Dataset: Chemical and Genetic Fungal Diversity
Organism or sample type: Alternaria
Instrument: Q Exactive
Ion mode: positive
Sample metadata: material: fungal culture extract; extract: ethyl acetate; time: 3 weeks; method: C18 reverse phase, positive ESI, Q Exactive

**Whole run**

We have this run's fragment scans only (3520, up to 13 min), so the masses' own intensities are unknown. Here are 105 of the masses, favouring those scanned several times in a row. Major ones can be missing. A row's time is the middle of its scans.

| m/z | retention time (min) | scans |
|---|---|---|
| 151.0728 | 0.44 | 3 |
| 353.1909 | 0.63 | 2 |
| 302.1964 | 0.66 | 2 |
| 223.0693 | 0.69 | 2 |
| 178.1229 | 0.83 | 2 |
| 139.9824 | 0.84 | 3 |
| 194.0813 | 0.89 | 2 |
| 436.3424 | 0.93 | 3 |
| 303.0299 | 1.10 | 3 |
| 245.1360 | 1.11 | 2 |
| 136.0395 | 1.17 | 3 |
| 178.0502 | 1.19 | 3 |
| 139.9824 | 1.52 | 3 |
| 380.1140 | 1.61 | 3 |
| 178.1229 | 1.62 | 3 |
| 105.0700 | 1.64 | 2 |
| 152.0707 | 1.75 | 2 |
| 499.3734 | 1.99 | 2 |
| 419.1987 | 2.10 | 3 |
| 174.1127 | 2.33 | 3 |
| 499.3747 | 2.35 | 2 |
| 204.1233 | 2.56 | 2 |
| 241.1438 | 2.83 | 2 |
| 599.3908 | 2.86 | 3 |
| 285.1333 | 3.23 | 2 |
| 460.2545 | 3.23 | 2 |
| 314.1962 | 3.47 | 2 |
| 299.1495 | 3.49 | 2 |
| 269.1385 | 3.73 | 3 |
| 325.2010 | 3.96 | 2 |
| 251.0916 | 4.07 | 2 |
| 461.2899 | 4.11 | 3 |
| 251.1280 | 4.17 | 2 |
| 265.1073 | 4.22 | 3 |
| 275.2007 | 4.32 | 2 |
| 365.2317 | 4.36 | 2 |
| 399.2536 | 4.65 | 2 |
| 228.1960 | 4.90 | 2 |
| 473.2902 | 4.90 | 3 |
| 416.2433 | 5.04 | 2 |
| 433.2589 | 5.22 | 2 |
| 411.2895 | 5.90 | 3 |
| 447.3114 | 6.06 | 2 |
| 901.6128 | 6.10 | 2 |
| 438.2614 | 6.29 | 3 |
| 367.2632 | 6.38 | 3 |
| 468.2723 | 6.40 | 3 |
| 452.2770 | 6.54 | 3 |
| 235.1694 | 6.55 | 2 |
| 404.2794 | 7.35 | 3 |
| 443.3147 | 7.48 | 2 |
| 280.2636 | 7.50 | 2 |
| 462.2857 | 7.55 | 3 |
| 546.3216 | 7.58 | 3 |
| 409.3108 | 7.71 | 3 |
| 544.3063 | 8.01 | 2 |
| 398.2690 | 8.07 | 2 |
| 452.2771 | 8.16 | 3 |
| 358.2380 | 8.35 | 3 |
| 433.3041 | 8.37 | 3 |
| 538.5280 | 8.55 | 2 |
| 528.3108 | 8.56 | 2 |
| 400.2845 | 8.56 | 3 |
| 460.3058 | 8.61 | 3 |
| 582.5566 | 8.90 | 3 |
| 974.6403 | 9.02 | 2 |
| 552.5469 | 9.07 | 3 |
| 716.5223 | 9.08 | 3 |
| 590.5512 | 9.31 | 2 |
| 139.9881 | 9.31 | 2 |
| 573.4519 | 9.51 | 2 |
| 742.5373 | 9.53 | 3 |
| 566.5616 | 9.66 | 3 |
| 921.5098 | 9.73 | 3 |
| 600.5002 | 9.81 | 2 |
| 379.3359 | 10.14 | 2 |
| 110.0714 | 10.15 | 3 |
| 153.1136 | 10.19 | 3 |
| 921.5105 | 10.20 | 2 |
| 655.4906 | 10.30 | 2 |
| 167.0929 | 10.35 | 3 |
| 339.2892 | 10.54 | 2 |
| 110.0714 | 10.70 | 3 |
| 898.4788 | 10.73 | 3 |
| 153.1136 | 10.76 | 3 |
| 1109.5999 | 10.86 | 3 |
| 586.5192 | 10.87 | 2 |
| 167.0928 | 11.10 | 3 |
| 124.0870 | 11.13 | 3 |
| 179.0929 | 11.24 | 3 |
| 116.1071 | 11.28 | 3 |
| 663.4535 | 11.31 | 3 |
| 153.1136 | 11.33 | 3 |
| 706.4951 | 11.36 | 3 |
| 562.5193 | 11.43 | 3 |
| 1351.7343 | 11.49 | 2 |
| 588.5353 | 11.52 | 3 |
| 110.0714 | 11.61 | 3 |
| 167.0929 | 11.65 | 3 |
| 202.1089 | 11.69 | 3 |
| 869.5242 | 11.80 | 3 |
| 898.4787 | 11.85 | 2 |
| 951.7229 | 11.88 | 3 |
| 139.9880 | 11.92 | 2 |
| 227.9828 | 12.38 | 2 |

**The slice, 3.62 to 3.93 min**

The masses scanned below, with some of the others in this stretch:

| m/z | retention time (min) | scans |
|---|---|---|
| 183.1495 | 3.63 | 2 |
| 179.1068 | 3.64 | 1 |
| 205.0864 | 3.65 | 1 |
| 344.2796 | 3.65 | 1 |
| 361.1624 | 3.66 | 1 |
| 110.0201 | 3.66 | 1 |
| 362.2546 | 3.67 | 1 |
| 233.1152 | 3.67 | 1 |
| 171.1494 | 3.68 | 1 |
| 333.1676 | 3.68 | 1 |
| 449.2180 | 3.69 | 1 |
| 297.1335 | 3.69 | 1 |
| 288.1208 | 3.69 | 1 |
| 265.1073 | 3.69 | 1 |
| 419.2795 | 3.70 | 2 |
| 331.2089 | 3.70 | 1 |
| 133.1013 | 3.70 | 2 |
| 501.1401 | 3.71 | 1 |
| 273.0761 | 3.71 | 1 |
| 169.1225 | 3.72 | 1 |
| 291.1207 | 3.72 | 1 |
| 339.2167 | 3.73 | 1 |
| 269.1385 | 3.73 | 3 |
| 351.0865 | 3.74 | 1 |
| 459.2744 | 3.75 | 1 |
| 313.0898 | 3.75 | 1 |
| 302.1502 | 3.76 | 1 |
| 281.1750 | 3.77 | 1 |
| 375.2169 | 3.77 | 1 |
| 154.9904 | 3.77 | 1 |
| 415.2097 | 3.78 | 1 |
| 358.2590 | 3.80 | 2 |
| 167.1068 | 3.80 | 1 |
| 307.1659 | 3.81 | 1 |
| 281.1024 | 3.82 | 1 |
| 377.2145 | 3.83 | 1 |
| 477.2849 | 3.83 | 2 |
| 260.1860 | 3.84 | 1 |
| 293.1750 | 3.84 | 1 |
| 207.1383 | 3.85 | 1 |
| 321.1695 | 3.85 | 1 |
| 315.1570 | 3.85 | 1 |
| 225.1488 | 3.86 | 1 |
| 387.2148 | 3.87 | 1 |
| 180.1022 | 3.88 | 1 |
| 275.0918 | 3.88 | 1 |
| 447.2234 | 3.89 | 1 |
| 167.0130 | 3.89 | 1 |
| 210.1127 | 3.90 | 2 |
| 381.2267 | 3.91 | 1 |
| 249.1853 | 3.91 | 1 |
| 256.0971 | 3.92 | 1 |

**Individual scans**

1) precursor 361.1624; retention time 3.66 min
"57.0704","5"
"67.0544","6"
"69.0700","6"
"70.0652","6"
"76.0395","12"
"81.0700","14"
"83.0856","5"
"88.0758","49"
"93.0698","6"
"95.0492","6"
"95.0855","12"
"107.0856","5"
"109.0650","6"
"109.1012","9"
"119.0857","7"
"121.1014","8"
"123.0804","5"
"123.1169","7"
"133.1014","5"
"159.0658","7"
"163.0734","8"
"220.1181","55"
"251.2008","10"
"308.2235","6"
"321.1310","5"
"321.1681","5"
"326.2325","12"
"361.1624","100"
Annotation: By mass alone: 133.1014 C10H13+, 123.1169 C9H15+, 123.0804 C8H11O+, 119.0857 C9H11+, 109.1012 C8H13+, 109.0650 C7H9O+, 107.0856 C8H11+, 95.0855 C7H11+, 95.0492 C6H7O+, 93.0698 C7H9+, 88.0758 C4H10NO+, 83.0856 C6H11+, 81.0700 C6H9+, 76.0395 C2H6NO2+, 70.0652 C4H8N+, 69.0700 C5H9+, 67.0544 C5H7+, 57.0704 C4H9+. No formula scored well. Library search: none.

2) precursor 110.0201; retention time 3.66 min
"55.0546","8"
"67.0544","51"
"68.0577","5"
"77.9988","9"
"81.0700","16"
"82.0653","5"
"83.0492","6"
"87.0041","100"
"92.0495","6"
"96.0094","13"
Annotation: No formula scored well. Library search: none.

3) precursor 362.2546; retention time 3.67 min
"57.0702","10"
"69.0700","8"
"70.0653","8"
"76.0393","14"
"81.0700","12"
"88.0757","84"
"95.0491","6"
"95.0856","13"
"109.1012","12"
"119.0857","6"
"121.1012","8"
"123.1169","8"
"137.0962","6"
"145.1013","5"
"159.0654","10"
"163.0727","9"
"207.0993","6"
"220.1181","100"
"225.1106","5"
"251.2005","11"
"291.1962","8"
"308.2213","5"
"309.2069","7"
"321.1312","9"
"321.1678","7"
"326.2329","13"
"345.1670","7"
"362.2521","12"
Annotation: C18H36NO6+; most likely C18H35NO6 as [M+H]+. No structure assigned. Confidence 0.77.
Fragment ions: 57.0702 C4H9+; 69.0700 C5H9+; 70.0653 C4H8N+; 76.0393 C2H6NO2+; 81.0700 C6H9+; 88.0757 C4H10NO+; 95.0491 C6H7O+; 95.0856 C7H11+; 109.1012 C8H13+; 119.0857 C9H11+; 123.1169 C9H15+; 137.0962 C9H13O+; 145.1013 C11H13+; 159.0654 C7H11O4+; 220.1181 C9H18NO5+ (loss of C9H18O); 251.2005 C16H27O2+; 291.1962 C18H27O3+; 308.2213 C18H30NO3+ (loss of 3 H2O); 309.2069 C18H29O4+ (loss of 2 H2O + NH3); 326.2329 C18H32NO4+ (loss of 2 H2O); 362.2521 C18H36NO6+ (precursor)

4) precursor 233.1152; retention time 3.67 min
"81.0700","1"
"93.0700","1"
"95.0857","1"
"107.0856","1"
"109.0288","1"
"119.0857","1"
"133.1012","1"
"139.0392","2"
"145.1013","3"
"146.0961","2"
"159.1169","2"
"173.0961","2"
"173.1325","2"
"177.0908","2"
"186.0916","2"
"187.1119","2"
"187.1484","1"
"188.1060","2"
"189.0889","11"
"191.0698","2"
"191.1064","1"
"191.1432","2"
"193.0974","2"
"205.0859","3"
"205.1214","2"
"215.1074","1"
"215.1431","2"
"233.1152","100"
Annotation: Ion formula probably C12H18NaO3+. Confidence 0.81.
Fragment ions: 81.0700 C6H9+ (loss of C6H9NaO3); 93.0700 C7H9+ (loss of C5H9NaO3); 95.0857 C7H11+ (loss of C5H7NaO3); 107.0856 C8H11+ (loss of C4H7NaO3); 109.0288 C6H5O2+ (loss of C6H13NaO); 119.0857 C9H11+ (loss of C3H7NaO3); 133.1012 C10H13+ (loss of C2H5NaO3); 139.0392 C7H7O3+ (loss of C5H11Na); 145.1013 C11H13+; 159.1169 C12H15+; 173.0961 C12H13O+; 177.0908 C11H13O2+; 189.0889 C10H14NaO2+ (loss of C2H4O); 191.1064 C12H15O2+; 233.1152 C12H18NaO3+ (precursor)

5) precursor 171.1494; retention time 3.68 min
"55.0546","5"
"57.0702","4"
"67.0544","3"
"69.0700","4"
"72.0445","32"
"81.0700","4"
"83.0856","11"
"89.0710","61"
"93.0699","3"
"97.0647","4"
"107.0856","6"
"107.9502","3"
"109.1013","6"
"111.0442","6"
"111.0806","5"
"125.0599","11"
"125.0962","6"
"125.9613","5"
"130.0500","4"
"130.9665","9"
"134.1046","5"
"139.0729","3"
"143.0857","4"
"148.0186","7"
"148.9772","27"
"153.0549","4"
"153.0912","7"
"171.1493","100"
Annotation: C9H19N2O+; most likely C9H18N2O as [M+H]+. No structure assigned. Confidence 0.86.
Fragment ions: 55.0546 C4H7+ (loss of C5H12N2O); 57.0702 C4H9+ (loss of C5H10N2O); 67.0544 C5H7+ (loss of C4H12N2O); 69.0700 C5H9+ (loss of C4H10N2O); 72.0445 C3H6NO+ (loss of C6H13N); 81.0700 C6H9+ (loss of C3H10N2O); 83.0856 C6H11+ (loss of C3H8N2O); 89.0710 C3H9N2O+ (loss of C6H10); 93.0699 C7H9+; 97.0647 C6H9O+ (loss of C3H10N2); 107.0856 C8H11+; 109.1013 C8H13+ (loss of CH6N2O); 111.0806 C7H11O+ (loss of C2H8N2); 125.0962 C8H13O+ (loss of CH6N2); 171.1493 C9H19N2O+ (precursor)

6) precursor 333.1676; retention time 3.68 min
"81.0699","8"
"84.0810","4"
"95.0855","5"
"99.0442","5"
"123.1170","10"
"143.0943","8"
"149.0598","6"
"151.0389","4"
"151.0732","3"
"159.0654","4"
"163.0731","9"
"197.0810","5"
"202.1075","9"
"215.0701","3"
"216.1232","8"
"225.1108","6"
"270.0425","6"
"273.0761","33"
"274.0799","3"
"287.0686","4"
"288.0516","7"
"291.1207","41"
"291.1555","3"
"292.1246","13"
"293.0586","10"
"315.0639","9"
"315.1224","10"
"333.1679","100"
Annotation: Mass differences fit C3H6 to 291.1207. By mass alone: 159.0654 C7H11O4+, 123.1170 C9H15+, 99.0442 C5H7O2+, 95.0855 C7H11+, 84.0810 C5H10N+, 81.0699 C6H9+. No formula scored well. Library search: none.

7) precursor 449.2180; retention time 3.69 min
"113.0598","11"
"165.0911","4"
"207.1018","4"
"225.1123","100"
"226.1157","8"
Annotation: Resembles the [M+H]+ spectrum of Methyl 2,2'-di-O-methyldivaricatate (CCCc1cc(OC(=O)c2c(CCC)cc(OC)cc2OC)cc(OC)c1C(=O)OC, m/z 431.2064); the precursor differs by +H2O. That gives C24H33O8+. The link is tentative.
Fragment ions: 165.0911 C10H13O2+; 207.1018 C12H15O3+; 225.1123 C12H17O4+

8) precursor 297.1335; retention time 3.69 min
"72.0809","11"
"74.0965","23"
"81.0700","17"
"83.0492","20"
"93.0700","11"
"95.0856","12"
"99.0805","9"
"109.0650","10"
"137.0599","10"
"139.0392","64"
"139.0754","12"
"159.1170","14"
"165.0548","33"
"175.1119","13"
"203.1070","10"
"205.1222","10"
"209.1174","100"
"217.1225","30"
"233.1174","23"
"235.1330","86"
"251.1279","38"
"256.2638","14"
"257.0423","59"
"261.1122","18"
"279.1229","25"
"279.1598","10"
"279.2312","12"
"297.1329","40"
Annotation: C15H21O6+; most likely C15H20O6 as [M+H]+. No structure assigned. Confidence 0.97.
Fragment ions: 81.0700 C6H9+; 83.0492 C5H7O+; 93.0700 C7H9+; 95.0856 C7H11+; 99.0805 C6H11O+ (loss of C9H10O5); 109.0650 C7H9O+ (loss of C8H12O5); 137.0599 C8H9O2+ (loss of C7H12O4); 139.0392 C7H7O3+ (loss of C8H14O3); 139.0754 C8H11O2+ (loss of C7H10O4); 159.1170 C12H15+ (loss of C3H6O6); 165.0548 C9H9O3+ (loss of C6H12O3); 175.1119 C12H15O+ (loss of C3H6O5); 203.1070 C13H15O2+ (loss of C2H6O4); 205.1222 C13H17O2+ (loss of C2H4O4); 209.1174 C12H17O3+ (loss of C3H4O3); 217.1225 C14H17O2+ (loss of CH4O4); 233.1174 C14H17O3+ (loss of CH2O2 + H2O); 235.1330 C14H19O3+ (loss of CH2O3); 251.1279 C14H19O4+ (loss of CH2O2); 261.1122 C15H17O4+ (loss of 2 H2O); 279.1229 C15H19O5+ (loss of H2O); 297.1329 C15H21O6+ (precursor)

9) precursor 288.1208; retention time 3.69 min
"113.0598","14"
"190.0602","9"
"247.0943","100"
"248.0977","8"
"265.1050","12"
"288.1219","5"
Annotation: Ion formula probably C14H19NNaO4+. This ion alone may not settle the call. Confidence 0.60.
Fragment ions: 113.0598 C6H9O2+ (loss of C8H10NNaO2); 247.0943 C12H16NaO4+ (loss of C2H3N); 288.1219 C14H19NNaO4+ (precursor)

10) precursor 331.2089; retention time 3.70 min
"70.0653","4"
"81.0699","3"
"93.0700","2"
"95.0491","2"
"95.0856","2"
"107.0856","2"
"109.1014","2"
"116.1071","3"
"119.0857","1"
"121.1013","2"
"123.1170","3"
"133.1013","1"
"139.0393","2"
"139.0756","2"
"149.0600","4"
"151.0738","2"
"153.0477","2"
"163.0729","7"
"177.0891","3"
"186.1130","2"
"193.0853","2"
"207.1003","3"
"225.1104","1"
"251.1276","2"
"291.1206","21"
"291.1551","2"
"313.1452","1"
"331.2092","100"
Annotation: By mass alone: 133.1013 C10H13+, 123.1170 C9H15+, 119.0857 C9H11+, 116.1071 C6H14NO+, 109.1014 C8H13+, 107.0856 C8H11+, 95.0856 C7H11+, 95.0491 C6H7O+, 93.0700 C7H9+, 81.0699 C6H9+, 70.0653 C4H8N+. No formula scored well. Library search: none.

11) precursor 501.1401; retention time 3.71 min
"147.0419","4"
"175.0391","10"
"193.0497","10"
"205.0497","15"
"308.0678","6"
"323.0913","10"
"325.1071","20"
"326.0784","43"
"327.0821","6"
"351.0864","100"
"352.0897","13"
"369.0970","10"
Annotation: C25H25O11+; most likely C25H24O11 as [M+H]+. No structure assigned. Confidence 0.75.
Fragment ions: 175.0391 C10H7O3+; 193.0497 C10H9O4+; 205.0497 C11H9O4+; 323.0913 C19H15O5+ (loss of C6H10O6); 325.1071 C19H17O5+ (loss of C6H8O6); 326.0784 C18H14O6+•; 351.0864 C20H15O6+ (loss of C5H10O5); 369.0970 C20H17O7+ (loss of C5H8O4)

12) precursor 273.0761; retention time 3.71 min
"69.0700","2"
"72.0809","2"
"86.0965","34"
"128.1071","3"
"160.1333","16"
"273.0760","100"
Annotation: By mass alone: 128.1071 C7H14NO+, 86.0965 C5H12N+, 72.0809 C4H10N+. No formula scored well. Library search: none.

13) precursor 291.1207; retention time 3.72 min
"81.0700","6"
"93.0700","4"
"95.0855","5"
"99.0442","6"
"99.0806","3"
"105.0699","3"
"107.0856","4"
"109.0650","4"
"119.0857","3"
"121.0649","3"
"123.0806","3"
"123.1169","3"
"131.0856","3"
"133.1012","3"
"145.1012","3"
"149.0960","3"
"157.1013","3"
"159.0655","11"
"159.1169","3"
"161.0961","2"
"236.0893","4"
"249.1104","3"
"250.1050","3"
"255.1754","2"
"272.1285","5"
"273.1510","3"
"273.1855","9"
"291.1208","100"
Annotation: Ion formula probably C14H20NaO5+. A better scan would help confirm this. Confidence 0.77.
Fragment ions: 81.0700 C6H9+; 93.0700 C7H9+ (loss of C7H11NaO5); 95.0855 C7H11+ (loss of C7H9NaO5); 99.0442 C5H7O2+ (loss of C9H13NaO3); 99.0806 C6H11O+ (loss of C8H9NaO4); 105.0699 C8H9+ (loss of C6H11NaO5); 107.0856 C8H11+ (loss of C6H9NaO5); 109.0650 C7H9O+ (loss of C7H11NaO4); 119.0857 C9H11+ (loss of C5H9NaO5); 121.0649 C8H9O+ (loss of C6H11NaO4); 123.0806 C8H11O+ (loss of C6H9NaO4); 123.1169 C9H15+ (loss of C5H5NaO5); 131.0856 C10H11+ (loss of C4H9NaO5); 133.1012 C10H13+ (loss of C4H7NaO5); 145.1012 C11H13+ (loss of C3H7NaO5); 149.0960 C10H13O+ (loss of C4H7NaO4); 157.1013 C12H13+; 159.0655 C7H11O4+ (loss of C7H9NaO); 159.1169 C12H15+ (loss of C2H5NaO5); 161.0961 C11H13O+ (loss of C3H7NaO4); 249.1104 C12H18NaO4+ (loss of C2H2O); 291.1208 C14H20NaO5+ (precursor)

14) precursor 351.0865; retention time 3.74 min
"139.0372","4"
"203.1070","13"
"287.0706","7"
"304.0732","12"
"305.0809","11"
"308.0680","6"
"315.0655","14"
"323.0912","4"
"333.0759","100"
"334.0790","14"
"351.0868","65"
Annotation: C20H15O6+; most likely C20H14O6 as [M+H]+. No structure assigned. Confidence 0.84.
Fragment ions: 287.0706 C19H11O3+ (loss of CH2O2 + H2O); 304.0732 C19H12O4+•; 305.0809 C19H13O4+ (loss of CH2O2); 315.0655 C20H11O4+ (loss of 2 H2O); 323.0912 C19H15O5+ (loss of CO); 333.0759 C20H13O5+ (loss of H2O); 351.0868 C20H15O6+ (precursor)
Candidates for C20H14O6 [M+H]+, with the chance of each: 0.23 4,7,8,9,10-pentahydroxy-8,9-dihydro-7H-perylen-3-one, O=C1C=Cc2c3ccc(O)c4c3c(c3ccc(O)c1c23)C(O)C(O)C4O; 0.20 Stemphyltoxin II, O=C1CCC2(O)c3c(ccc(O)c31)-c1ccc(O)c3c1C2C1OC1C3=O; 0.16 Alteichin, O=C1CC(O)C2c3c(ccc(O)c31)-c1ccc(O)c3c1C2(O)C=CC3=O; 0.41 not listed

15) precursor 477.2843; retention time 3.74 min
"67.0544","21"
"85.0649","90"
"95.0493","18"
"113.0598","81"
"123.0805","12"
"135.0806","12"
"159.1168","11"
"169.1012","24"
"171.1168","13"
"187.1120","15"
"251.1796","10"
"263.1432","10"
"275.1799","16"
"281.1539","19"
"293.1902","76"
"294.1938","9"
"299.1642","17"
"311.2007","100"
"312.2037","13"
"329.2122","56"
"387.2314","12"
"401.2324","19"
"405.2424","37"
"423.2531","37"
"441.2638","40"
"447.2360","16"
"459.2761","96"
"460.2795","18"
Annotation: C27H41O7+; most likely C27H40O7 as [M+H]+. No structure assigned. Confidence 0.79.
Fragment ions: 67.0544 C5H7+; 85.0649 C5H9O+; 95.0493 C6H7O+; 113.0598 C6H9O2+; 123.0805 C8H11O+; 135.0806 C9H11O+; 159.1168 C12H15+; 169.1012 C13H13+; 171.1168 C13H15+; 187.1120 C13H15O+; 251.1796 C19H23+; 299.1642 C19H23O3+ (loss of C8H18O4); 311.2007 C21H27O2+ (loss of C6H14O5); 329.2122 C21H29O3+ (loss of C6H12O4); 387.2314 C27H31O2+; 401.2324 C24H33O5+ (loss of C3H8O2); 405.2424 C27H33O3+; 423.2531 C27H35O4+ (loss of 3 H2O); 441.2638 C27H37O5+ (loss of 2 H2O); 459.2761 C27H39O6+ (loss of H2O)

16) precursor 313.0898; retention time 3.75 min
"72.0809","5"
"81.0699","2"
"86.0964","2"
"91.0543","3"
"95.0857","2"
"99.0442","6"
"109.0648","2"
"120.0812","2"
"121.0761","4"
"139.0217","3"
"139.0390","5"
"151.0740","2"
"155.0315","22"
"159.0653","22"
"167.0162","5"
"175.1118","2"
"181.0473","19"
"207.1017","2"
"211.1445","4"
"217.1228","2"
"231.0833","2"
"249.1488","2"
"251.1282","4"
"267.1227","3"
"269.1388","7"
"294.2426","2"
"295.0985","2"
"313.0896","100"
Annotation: Mass differences fit C5H8O4 to 181.0473. By mass alone: 159.0653 C7H11O4+, 139.0390 C7H7O3+, 121.0761 C7H9N2+, 120.0812 C8H10N+, 109.0648 C7H9O+, 99.0442 C5H7O2+, 95.0857 C7H11+, 91.0543 C7H7+, 86.0964 C5H12N+, 81.0699 C6H9+, 72.0809 C4H10N+. No formula scored well. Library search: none.

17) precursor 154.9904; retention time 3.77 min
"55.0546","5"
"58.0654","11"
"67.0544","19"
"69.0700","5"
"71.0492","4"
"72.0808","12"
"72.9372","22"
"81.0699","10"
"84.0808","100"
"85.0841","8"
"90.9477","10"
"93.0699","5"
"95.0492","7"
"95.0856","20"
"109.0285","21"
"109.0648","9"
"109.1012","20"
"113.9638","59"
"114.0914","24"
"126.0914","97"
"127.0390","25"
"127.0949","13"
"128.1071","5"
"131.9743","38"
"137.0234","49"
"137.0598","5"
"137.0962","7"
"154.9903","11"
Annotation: Likely iron adduct ion: FeC4H7N2O+. Confidence 0.93.

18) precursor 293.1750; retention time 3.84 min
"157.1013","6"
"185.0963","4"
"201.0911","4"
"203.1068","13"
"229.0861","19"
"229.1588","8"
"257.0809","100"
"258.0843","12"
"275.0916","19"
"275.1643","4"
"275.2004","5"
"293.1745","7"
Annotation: Ion formula C17H25O4+; adduct and structure open. A better scan would help confirm this. Some main peaks are unassigned, so the spectrum may be mixed.

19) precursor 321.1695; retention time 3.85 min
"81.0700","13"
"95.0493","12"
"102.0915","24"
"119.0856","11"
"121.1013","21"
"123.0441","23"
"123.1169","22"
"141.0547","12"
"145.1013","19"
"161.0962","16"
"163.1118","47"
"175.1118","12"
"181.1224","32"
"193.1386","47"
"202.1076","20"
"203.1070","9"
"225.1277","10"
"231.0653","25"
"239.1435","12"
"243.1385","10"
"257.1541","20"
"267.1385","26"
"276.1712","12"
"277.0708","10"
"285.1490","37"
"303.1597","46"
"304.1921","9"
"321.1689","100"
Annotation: C18H25O5+; most likely C18H24O5 as [M+H]+. No structure assigned. Confidence 0.91.
Fragment ions: 81.0700 C6H9+; 95.0493 C6H7O+; 119.0856 C9H11+; 123.0441 C7H7O2+ (loss of C11H18O3); 123.1169 C9H15+ (loss of C9H10O5); 141.0547 C7H9O3+ (loss of C11H16O2); 145.1013 C11H13+ (loss of C7H12O5); 161.0962 C11H13O+ (loss of C7H12O4); 163.1118 C11H15O+ (loss of C7H10O4); 175.1118 C12H15O+ (loss of C6H10O4); 181.1224 C11H17O2+ (loss of C7H8O3); 203.1070 C13H15O2+ (loss of C5H10O3); 225.1277 C16H17O+; 239.1435 C17H19O+; 243.1385 C16H19O2+ (loss of C2H6O3); 257.1541 C17H21O2+ (loss of CH2O2 + H2O); 267.1385 C18H19O2+ (loss of 3 H2O); 276.1712 C17H24O3+•; 285.1490 C18H21O3+ (loss of 2 H2O); 303.1597 C18H23O4+ (loss of H2O); 321.1689 C18H25O5+ (precursor)
Candidates for C18H24O5 [M+H]+, with the chance of each: 0.04 CC12CCC3C(CCC4(O)C(O)C(=O)C=CC34O)C1CCC2=O; 0.03 Tricycloalternarene L, CC(CCC(=O)O)C1=CCC2(C)OC3=C(CC12)C(=O)CCC3O; 0.03 Tricycloalternarene a, CC(CCC(=O)O)C1=CCC2(C)OC3=C(CC12)C(=O)C(O)CC3; 0.90 not listed

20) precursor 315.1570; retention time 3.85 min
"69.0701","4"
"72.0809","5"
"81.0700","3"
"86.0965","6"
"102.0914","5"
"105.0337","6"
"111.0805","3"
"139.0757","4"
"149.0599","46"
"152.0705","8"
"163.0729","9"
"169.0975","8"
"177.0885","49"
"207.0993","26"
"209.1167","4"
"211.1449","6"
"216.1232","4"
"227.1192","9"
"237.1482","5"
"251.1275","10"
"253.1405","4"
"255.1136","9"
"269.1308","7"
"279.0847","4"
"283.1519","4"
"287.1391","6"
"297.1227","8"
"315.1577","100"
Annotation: By mass alone: 169.0975 C8H13N2O2+, 152.0705 C8H10NO2+, 139.0757 C8H11O2+, 111.0805 C7H11O+, 102.0914 C5H12NO+, 86.0965 C5H12N+, 81.0700 C6H9+, 72.0809 C4H10N+, 69.0701 C5H9+. No formula scored well. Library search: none.

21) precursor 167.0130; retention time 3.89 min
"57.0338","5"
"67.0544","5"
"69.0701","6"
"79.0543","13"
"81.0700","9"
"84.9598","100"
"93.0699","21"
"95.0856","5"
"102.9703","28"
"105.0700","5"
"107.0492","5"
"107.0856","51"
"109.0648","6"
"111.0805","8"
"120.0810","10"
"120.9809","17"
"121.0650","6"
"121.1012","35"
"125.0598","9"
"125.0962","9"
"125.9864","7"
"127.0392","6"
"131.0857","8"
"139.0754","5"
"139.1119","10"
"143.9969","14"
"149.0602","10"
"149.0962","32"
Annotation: Likely calcium adduct ion: CaC5H7N2O2+. A better scan would help confirm this. Confidence 0.74.

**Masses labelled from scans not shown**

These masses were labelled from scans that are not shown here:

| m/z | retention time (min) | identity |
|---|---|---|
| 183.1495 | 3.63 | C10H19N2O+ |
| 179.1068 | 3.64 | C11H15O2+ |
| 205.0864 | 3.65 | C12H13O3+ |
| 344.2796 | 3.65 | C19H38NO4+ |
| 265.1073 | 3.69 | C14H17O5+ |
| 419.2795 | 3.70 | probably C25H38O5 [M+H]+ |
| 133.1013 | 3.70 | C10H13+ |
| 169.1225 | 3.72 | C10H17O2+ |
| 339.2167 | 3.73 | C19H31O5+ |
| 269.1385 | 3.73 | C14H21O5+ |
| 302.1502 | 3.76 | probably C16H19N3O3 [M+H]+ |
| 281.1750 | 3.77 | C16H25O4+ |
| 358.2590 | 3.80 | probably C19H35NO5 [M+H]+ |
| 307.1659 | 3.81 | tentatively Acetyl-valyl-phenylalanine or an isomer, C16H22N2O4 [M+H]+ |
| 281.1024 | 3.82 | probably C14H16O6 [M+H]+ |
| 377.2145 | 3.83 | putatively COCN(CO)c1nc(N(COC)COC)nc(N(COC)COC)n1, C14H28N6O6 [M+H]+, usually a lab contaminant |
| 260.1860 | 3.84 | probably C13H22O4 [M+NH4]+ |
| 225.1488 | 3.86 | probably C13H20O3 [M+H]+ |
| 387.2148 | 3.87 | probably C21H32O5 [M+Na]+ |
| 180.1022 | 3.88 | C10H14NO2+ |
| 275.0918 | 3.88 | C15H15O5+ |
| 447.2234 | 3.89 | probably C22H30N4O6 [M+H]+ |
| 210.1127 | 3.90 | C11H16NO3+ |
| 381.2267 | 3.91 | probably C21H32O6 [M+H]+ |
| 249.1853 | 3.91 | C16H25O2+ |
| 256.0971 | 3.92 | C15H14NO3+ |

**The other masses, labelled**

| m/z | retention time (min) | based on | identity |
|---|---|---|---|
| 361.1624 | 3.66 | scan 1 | unknown |
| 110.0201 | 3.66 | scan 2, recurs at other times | unknown (perhaps background, or a peak's tail) |
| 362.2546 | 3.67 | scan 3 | probably C18H35NO6 [M+H]+ |
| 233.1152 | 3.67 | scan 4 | tentatively C12H18NaO3+ |
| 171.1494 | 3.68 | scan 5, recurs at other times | probably C9H18N2O [M+H]+ (perhaps background, or a peak's tail) |
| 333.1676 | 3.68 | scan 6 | unknown |
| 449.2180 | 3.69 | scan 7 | C24H33O8+ |
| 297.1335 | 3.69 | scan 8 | probably C15H20O6 [M+H]+ |
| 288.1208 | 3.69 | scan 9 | tentatively C14H19NNaO4+ |
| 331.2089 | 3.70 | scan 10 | unknown |
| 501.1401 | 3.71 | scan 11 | probably C25H24O11 [M+H]+ |
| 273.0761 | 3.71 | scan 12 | unknown |
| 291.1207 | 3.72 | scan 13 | tentatively C14H20NaO5+ |
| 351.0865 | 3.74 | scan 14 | probably C20H14O6 [M+H]+ |
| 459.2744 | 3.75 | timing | probably [M+H-H2O]+ of the molecule that gives 477.2849 (C27H40O7) |
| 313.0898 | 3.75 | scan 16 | unknown |
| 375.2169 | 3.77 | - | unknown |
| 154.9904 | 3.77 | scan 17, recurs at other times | probably an iron adduct ion (perhaps background, or a peak's tail) |
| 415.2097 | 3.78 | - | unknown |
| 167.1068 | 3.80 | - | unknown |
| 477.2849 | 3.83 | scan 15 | probably C27H40O7 [M+H]+ |
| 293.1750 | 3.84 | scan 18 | probably C17H25O4+ (the spectrum may be mixed) |
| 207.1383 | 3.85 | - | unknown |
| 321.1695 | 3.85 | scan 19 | probably C18H24O5 [M+H]+ |
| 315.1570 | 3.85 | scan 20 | unknown |
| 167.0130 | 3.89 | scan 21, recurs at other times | probably a calcium adduct ion (perhaps background, or a peak's tail) |

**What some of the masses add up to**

- At 3.83 min, 2 masses probably come from one molecule, C27H40O7: 477.2849 [M+H]+ and 459.2744 [M+H-H2O]+.